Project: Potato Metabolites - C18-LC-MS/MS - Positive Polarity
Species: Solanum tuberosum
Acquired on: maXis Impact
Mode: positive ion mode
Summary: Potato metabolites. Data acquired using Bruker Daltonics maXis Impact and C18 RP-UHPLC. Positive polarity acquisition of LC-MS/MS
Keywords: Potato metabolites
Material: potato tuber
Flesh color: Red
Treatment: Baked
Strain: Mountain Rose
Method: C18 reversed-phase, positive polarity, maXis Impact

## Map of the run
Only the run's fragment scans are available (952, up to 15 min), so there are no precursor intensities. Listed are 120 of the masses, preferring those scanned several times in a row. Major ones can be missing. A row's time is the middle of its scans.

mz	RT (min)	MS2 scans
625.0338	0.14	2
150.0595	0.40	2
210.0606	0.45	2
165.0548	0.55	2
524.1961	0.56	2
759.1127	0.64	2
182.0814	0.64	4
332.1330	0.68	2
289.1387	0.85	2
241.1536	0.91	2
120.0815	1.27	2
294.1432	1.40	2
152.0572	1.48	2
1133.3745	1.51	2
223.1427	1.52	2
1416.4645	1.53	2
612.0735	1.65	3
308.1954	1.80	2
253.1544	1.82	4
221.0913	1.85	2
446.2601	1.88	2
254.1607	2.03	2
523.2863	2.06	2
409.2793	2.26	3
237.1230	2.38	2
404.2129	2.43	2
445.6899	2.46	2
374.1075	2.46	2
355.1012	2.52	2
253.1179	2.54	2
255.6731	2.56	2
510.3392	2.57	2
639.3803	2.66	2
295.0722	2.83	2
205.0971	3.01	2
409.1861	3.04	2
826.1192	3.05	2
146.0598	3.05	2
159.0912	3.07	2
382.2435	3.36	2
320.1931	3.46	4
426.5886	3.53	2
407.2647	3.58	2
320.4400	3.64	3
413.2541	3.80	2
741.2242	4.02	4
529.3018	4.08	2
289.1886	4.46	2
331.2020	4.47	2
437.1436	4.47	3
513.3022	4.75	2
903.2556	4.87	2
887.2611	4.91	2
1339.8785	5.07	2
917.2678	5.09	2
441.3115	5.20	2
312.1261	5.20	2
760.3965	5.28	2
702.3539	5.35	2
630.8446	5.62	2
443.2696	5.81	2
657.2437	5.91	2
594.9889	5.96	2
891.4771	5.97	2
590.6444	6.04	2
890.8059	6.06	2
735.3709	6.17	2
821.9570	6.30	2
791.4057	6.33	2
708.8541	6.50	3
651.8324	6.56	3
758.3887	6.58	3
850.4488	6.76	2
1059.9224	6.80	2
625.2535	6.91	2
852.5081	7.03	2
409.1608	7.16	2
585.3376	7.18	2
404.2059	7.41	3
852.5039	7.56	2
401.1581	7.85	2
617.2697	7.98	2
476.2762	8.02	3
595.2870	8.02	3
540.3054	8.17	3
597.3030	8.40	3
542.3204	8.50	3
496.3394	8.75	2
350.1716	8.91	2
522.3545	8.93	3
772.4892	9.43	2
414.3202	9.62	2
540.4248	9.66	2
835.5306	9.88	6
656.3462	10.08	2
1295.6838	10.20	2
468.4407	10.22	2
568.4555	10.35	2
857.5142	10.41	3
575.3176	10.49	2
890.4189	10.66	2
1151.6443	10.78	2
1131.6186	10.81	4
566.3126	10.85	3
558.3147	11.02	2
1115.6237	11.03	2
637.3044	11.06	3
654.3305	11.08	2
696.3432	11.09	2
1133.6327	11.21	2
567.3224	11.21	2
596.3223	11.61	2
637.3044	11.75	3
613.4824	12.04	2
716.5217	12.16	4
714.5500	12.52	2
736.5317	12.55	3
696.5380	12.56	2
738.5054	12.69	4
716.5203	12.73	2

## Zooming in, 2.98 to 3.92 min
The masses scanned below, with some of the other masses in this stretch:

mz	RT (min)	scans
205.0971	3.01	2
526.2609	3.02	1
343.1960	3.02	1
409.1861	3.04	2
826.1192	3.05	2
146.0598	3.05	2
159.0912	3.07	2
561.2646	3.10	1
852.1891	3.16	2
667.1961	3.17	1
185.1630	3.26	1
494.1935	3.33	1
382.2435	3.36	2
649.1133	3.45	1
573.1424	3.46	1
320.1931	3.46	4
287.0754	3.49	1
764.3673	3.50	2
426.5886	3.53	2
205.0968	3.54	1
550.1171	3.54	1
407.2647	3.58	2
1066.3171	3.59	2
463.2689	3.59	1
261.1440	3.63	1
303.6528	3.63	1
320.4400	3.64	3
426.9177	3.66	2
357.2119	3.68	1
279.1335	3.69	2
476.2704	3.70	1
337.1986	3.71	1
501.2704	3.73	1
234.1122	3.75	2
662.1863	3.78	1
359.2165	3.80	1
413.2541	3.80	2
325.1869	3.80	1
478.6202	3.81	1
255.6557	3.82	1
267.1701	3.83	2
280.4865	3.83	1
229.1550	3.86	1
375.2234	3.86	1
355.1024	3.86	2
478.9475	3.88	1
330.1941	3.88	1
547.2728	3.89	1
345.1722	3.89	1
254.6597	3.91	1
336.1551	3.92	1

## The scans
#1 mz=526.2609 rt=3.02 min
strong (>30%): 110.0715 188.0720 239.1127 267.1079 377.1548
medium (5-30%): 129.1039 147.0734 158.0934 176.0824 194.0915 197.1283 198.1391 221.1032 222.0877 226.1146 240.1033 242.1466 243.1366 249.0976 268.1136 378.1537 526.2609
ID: Likely formula C22H35N7O8 ([M+H]+, ion C22H36N7O8+). Likely class: Polypeptides.
Fragment ions: 526.2609 C22H36N7O8+ precursor; 377.1548 C16H21N6O5+ loss of C6H15NO3; 242.1466 C6H20N5O5+; 226.1146 C5H16N5O5+; 222.0877 C10H12N3O3+; 197.1283 C10H17N2O2+; 194.0915 C9H12N3O2+; 188.0720 C11H10NO2+; 176.0824 C9H10N3O+; 158.0934 C6H12N3O2+; 110.0715 C5H8N3+
Possible structures for C22H35N7O8 [M+H]+ (probability): 9% CC(C)CC(NC(=O)C(CCC(N)=O)NC(=O)C(CCC(=O)O)NC(=O)C(N)Cc1cnc[nH]1)C(=O)O (in silico); 5% CCC(C)C(NC(=O)C(CCC(N)=O)NC(=O)C(CCC(=O)O)NC(=O)C(N)Cc1cnc[nH]1)C(=O)O (in silico); 86% something else

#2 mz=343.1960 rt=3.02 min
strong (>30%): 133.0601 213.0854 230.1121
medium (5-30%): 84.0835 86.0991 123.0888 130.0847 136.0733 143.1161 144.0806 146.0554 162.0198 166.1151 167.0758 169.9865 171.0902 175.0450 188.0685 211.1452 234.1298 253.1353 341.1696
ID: Best ion formula, uncertain: C15H27N4O5+. The call may need more than this one scan.
Fragment ions: 230.1121 C9H16N3O4+ loss of C6H11NO; 213.0854 C9H13N2O4+ loss of C6H14N2O; 211.1452 C11H19N2O2+ loss of C4H8N2O3; 175.0450 C4H7N4O4+ loss of C11H20O; 171.0902 C11H11N2+; 146.0554 C4H8N3O3+ loss of C11H19NO2; 144.0806 C10H10N+; 143.1161 C7H15N2O+; 133.0601 C4H9N2O3+

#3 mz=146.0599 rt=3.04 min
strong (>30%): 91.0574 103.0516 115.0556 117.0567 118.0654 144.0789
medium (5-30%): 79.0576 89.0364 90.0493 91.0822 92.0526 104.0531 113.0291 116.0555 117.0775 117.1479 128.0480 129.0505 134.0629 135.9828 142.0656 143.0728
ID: The ion is C9H8NO+. May be an in-source fragment. Some main peaks are unassigned, so the spectrum may be mixed.

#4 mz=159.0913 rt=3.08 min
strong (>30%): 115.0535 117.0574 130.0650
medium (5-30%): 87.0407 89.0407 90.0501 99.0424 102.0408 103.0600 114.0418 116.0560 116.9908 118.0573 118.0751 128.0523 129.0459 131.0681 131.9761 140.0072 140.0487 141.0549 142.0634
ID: Best ion formula, uncertain: C10H11N2+. May be an in-source fragment.
Fragment ions: 142.0634 C10H8N+ loss of NH3; 130.0650 C9H8N+ loss of CH3N; 129.0459 C8H5N2+ loss of C2H6; 115.0535 C9H7+ loss of CH4N2

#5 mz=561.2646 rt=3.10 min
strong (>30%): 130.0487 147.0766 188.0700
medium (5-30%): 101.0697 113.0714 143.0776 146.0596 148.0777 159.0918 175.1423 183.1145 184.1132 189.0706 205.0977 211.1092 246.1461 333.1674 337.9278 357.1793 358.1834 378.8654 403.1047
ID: Low-mass fragments fit 113.0714 C5H9N2O+, 101.0697 C4H9N2O+.

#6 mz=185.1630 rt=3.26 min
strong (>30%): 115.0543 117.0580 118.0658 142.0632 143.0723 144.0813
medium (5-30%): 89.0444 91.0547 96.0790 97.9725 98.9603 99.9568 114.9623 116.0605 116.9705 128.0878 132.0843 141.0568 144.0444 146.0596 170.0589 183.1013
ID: Not annotated.

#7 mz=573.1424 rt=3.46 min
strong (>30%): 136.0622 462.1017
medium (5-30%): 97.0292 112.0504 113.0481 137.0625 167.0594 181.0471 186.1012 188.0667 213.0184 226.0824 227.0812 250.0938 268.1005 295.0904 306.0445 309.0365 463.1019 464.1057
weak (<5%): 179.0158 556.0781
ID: Likely formula C19H25N8O11P ([M+H]+, ion C19H26N8O11P+).
Fragment ions: 112.0504 C4H6N3O+; 97.0292 C5H5O2+
Possible structures for C19H25N8O11P [M+H]+ (probability): 17% Nc1ccn(C2OC(COP(=O)(O)OC3C(CO)OC(n4cnc5c(N)ncnc54)C3O)C(O)C2O)c(=O)n1; 15% Nc1ccn(C2OC(COP(=O)(O)OC3C(O)C(CO)OC3n3cnc4c(N)ncnc43)C(O)C2O)c(=O)n1; 13% Nc1ccn(C2OC(CO)C(O)C2OP(=O)(O)OCC2OC(n3cnc4c(N)ncnc43)C(O)C2O)c(=O)n1; 5% CpA, Nc1ccn(C2OC(CO)C(OP(=O)(O)OCC3OC(n4cnc5c(N)ncnc54)C(O)C3O)C2O)c(=O)n1; 50% something else

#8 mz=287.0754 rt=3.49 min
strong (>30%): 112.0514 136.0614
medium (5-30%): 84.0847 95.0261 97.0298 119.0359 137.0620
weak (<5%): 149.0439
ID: Best ion formula, uncertain: C11H12N4NaO4+. Another ion of the same compound would help confirm this.

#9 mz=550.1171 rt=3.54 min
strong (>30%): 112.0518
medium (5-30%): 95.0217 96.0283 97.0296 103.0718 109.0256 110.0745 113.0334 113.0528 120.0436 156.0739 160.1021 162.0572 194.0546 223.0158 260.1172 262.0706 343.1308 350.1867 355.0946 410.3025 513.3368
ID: Best ion formula, uncertain: C18H25N5O13P+.
Fragment ions: 194.0546 C8H8N3O3+; 97.0296 C5H5O2+; 96.0283 CH6NO4+
Possible structures for C18H24N5O13P [M+H]+ (probability): 32% Nc1ccn(C2OC(CO)C(OP(=O)(O)OCC3OC(n4ccc(=O)[nH]c4=O)C(O)C3O)C2O)c(=O)n1; 11% Nc1ccn(C2OC(COP(=O)(O)OC3C(CO)OC(n4ccc(=O)[nH]c4=O)C3O)C(O)C2O)c(=O)n1; 3% Nc1ccn(C2OC(CO)C(C(OP(=O)(O)O)C3OC(n4ccc(=O)[nH]c4=O)C(O)C3O)C2O)c(=O)n1; 54% something else

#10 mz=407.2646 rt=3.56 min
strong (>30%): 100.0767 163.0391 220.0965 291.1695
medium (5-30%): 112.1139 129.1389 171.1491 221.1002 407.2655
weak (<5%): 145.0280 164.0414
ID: Likely formula C21H34N4O4 ([M+H]+, ion C21H35N4O4+).
Fragment ions: 407.2655 C21H35N4O4+ precursor; 291.1695 C16H23N2O3+ loss of C5H12N2O; 220.0965 C12H14NO3+ loss of C9H21N3O; 171.1491 C9H19N2O+; 163.0391 C9H7O3+; 145.0280 C9H5O2+; 129.1389 C7H17N2+; 112.1139 C7H14N+; 100.0767 C5H10NO+

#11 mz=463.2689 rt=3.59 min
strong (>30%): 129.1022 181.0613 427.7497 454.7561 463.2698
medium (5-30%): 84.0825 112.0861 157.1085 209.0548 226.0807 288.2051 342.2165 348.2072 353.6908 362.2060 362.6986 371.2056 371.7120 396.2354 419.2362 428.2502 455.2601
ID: Low-mass fragments fit 84.0825 C5H10N+.

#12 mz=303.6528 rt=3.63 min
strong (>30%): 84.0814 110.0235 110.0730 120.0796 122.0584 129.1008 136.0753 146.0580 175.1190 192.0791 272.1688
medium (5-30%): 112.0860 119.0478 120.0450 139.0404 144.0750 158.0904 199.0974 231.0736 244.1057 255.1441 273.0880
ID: Low-mass fragments fit 84.0814 C5H10N+.

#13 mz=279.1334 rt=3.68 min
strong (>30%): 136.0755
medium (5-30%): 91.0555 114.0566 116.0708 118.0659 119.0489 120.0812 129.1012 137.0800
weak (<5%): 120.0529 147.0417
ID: Level 3: C14H18N2O4 | [M+H]+ | tyrosyl-proline or isomer | NC(Cc1ccc(O)cc1)C(=O)N1CCCC1C(=O)O. (Organic acids and derivatives / Carboxylic acids and derivatives).
Fragment ions: 147.0417 C4H7N2O4+ loss of C10H12; 136.0755 C8H10NO+ loss of C6H9NO3; 119.0489 C8H7O+ loss of C6H12N2O3; 118.0659 C8H8N+ loss of C6H11NO4; 116.0708 C5H10NO2+ loss of C9H9NO2; 114.0566 C5H8NO2+ loss of C9H11NO2; 91.0555 C7H7+ loss of C7H12N2O4

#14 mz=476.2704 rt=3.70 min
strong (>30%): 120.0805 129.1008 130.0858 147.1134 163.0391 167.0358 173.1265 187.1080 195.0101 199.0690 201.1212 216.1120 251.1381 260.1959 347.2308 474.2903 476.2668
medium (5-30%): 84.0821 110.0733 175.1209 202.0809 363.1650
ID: Neutral losses: C5H7NO3 to 347.2308. Low-mass fragments fit 84.0821 C5H10N+.

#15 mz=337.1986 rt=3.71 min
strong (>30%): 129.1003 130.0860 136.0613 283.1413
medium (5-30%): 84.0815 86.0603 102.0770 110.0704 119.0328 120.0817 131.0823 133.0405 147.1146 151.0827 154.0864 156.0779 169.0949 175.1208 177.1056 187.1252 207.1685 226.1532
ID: Low-mass fragments fit 86.0603 C4H8NO+, 84.0815 C5H10N+.

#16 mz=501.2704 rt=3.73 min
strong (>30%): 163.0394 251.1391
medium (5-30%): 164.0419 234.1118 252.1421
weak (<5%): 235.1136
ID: The ion is C26H37N4O6+.
Fragment ions: 251.1391 C13H19N2O3+; 234.1118 C13H16NO3+; 163.0394 C9H7O3+

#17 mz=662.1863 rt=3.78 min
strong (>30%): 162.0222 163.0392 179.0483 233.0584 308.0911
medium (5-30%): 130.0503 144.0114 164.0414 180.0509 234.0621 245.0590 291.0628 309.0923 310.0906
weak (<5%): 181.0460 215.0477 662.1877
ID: Likely formula C26H35N3O15S ([M+H]+, ion C26H36N3O15S+). Likely class: Carboxylic acids and derivatives.
Fragment ions: 662.1877 C26H36N3O15S+ precursor; 181.0460 C4H9N2O6+; 163.0392 C9H7O3+; 162.0222 C5H8NO3S+; 144.0114 C5H6NO2S+; 130.0503 C5H8NO3+

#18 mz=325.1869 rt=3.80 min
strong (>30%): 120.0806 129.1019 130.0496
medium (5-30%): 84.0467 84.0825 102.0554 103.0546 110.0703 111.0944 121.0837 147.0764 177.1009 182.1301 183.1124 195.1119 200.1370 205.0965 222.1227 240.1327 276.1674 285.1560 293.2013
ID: Tentative formulas, best first: C15H25N4O4+, score 0.12. Low-mass fragments fit 103.0546 C8H7+, 102.0554 C4H8NO2+, 84.0825 C5H10N+.

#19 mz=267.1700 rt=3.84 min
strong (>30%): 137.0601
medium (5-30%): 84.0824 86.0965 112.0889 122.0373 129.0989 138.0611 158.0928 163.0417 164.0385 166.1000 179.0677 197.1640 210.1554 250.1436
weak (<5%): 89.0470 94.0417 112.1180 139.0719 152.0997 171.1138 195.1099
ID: Likely formula C14H22N2O3 ([M+H]+, ion C14H23N2O3+). Likely class: Phenols.
Fragment ions: 250.1436 C14H20NO3+ loss of NH3; 197.1640 C11H21N2O+ loss of C3H2O2; 171.1138 C8H15N2O2+ loss of C6H8O; 137.0601 C8H9O2+ loss of C6H14N2O; 86.0965 C5H12N+ loss of C9H11NO3; 84.0824 C5H10N+ loss of C9H13NO3
Possible structures for C14H22N2O3 [M+H]+ (probability): 14% COc1cc(CCC(=O)NCCCCN)ccc1O; 86% something else

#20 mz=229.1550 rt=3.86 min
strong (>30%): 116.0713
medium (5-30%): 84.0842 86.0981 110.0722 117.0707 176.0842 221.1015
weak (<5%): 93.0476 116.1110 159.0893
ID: Likely formula C11H20N2O3 ([M+H]+, ion C11H21N2O3+). Likely class: Carboxylic acids and derivatives.
Fragment ions: 117.0707 C9H9+; 116.0713 C5H10NO2+ loss of C6H11NO; 86.0981 C5H12N+ loss of C6H9NO3

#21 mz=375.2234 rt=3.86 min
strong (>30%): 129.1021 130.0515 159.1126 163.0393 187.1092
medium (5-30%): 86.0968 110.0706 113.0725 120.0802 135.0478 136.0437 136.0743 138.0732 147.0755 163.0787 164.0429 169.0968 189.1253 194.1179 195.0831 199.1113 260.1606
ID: Low-mass fragments fit 113.0725 C5H9N2O+, 86.0968 C5H12N+.

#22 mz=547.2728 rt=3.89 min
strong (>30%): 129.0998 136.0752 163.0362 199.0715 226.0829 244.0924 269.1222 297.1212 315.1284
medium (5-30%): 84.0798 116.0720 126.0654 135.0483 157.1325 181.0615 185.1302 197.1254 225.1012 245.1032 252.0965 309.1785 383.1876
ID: Likely formula C22H38N6O10 ([M+H]+, ion C22H39N6O10+). A better scan would help confirm this.
Fragment ions: 244.0924 C9H14N3O5+; 226.0829 C9H12N3O4+; 225.1012 C14H13N2O+; 197.1254 C5H17N4O4+; 185.1302 C9H17N2O2+; 181.0615 C8H9N2O3+; 157.1325 C8H17N2O+; 136.0752 C8H10NO+; 126.0654 C5H8N3O+; 116.0720 C5H10NO2+; 84.0798 C5H10N+

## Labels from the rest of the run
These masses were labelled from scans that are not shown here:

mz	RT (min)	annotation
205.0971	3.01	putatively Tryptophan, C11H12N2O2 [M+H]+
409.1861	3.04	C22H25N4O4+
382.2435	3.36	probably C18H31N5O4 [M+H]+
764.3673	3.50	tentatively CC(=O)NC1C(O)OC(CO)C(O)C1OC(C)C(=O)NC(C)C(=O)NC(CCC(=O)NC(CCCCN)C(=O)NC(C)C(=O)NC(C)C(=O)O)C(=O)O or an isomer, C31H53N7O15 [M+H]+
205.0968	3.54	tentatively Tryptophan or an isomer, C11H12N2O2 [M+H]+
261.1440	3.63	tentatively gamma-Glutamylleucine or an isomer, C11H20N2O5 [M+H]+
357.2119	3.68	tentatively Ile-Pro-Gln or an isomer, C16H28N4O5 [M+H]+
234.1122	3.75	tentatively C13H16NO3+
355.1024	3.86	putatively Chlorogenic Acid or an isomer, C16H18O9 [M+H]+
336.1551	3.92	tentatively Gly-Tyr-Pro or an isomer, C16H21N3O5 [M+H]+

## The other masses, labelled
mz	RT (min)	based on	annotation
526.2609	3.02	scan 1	probably C22H35N7O8 [M+H]+
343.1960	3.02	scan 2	tentatively C15H27N4O5+
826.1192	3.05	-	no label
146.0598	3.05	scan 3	probably C9H8NO+ (the spectrum may be mixed)
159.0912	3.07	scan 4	tentatively C10H11N2+
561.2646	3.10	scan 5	no label
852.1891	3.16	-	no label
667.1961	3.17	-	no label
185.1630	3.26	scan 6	no label
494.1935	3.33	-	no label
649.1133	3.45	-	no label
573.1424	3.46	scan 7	probably C19H25N8O11P [M+H]+
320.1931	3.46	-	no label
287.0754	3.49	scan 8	tentatively C11H12N4NaO4+
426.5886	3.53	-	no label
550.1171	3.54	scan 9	tentatively C18H25N5O13P+
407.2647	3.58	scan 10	probably C21H34N4O4 [M+H]+
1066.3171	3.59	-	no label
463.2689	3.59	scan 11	no label
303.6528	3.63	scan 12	no label
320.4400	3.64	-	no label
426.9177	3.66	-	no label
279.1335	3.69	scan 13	tentatively tyrosyl-proline or an isomer, C14H18N2O4 [M+H]+
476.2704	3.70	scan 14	no label
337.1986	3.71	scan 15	no label
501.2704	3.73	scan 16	C26H37N4O6+
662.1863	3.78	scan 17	probably C26H35N3O15S [M+H]+
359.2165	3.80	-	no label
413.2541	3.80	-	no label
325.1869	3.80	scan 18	no label
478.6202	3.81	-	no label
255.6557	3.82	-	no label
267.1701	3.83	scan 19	probably C14H22N2O3 [M+H]+
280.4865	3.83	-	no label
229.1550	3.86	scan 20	probably C11H20N2O3 [M+H]+
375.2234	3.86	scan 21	no label
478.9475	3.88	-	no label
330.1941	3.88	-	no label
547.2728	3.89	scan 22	probably C22H38N6O10 [M+H]+
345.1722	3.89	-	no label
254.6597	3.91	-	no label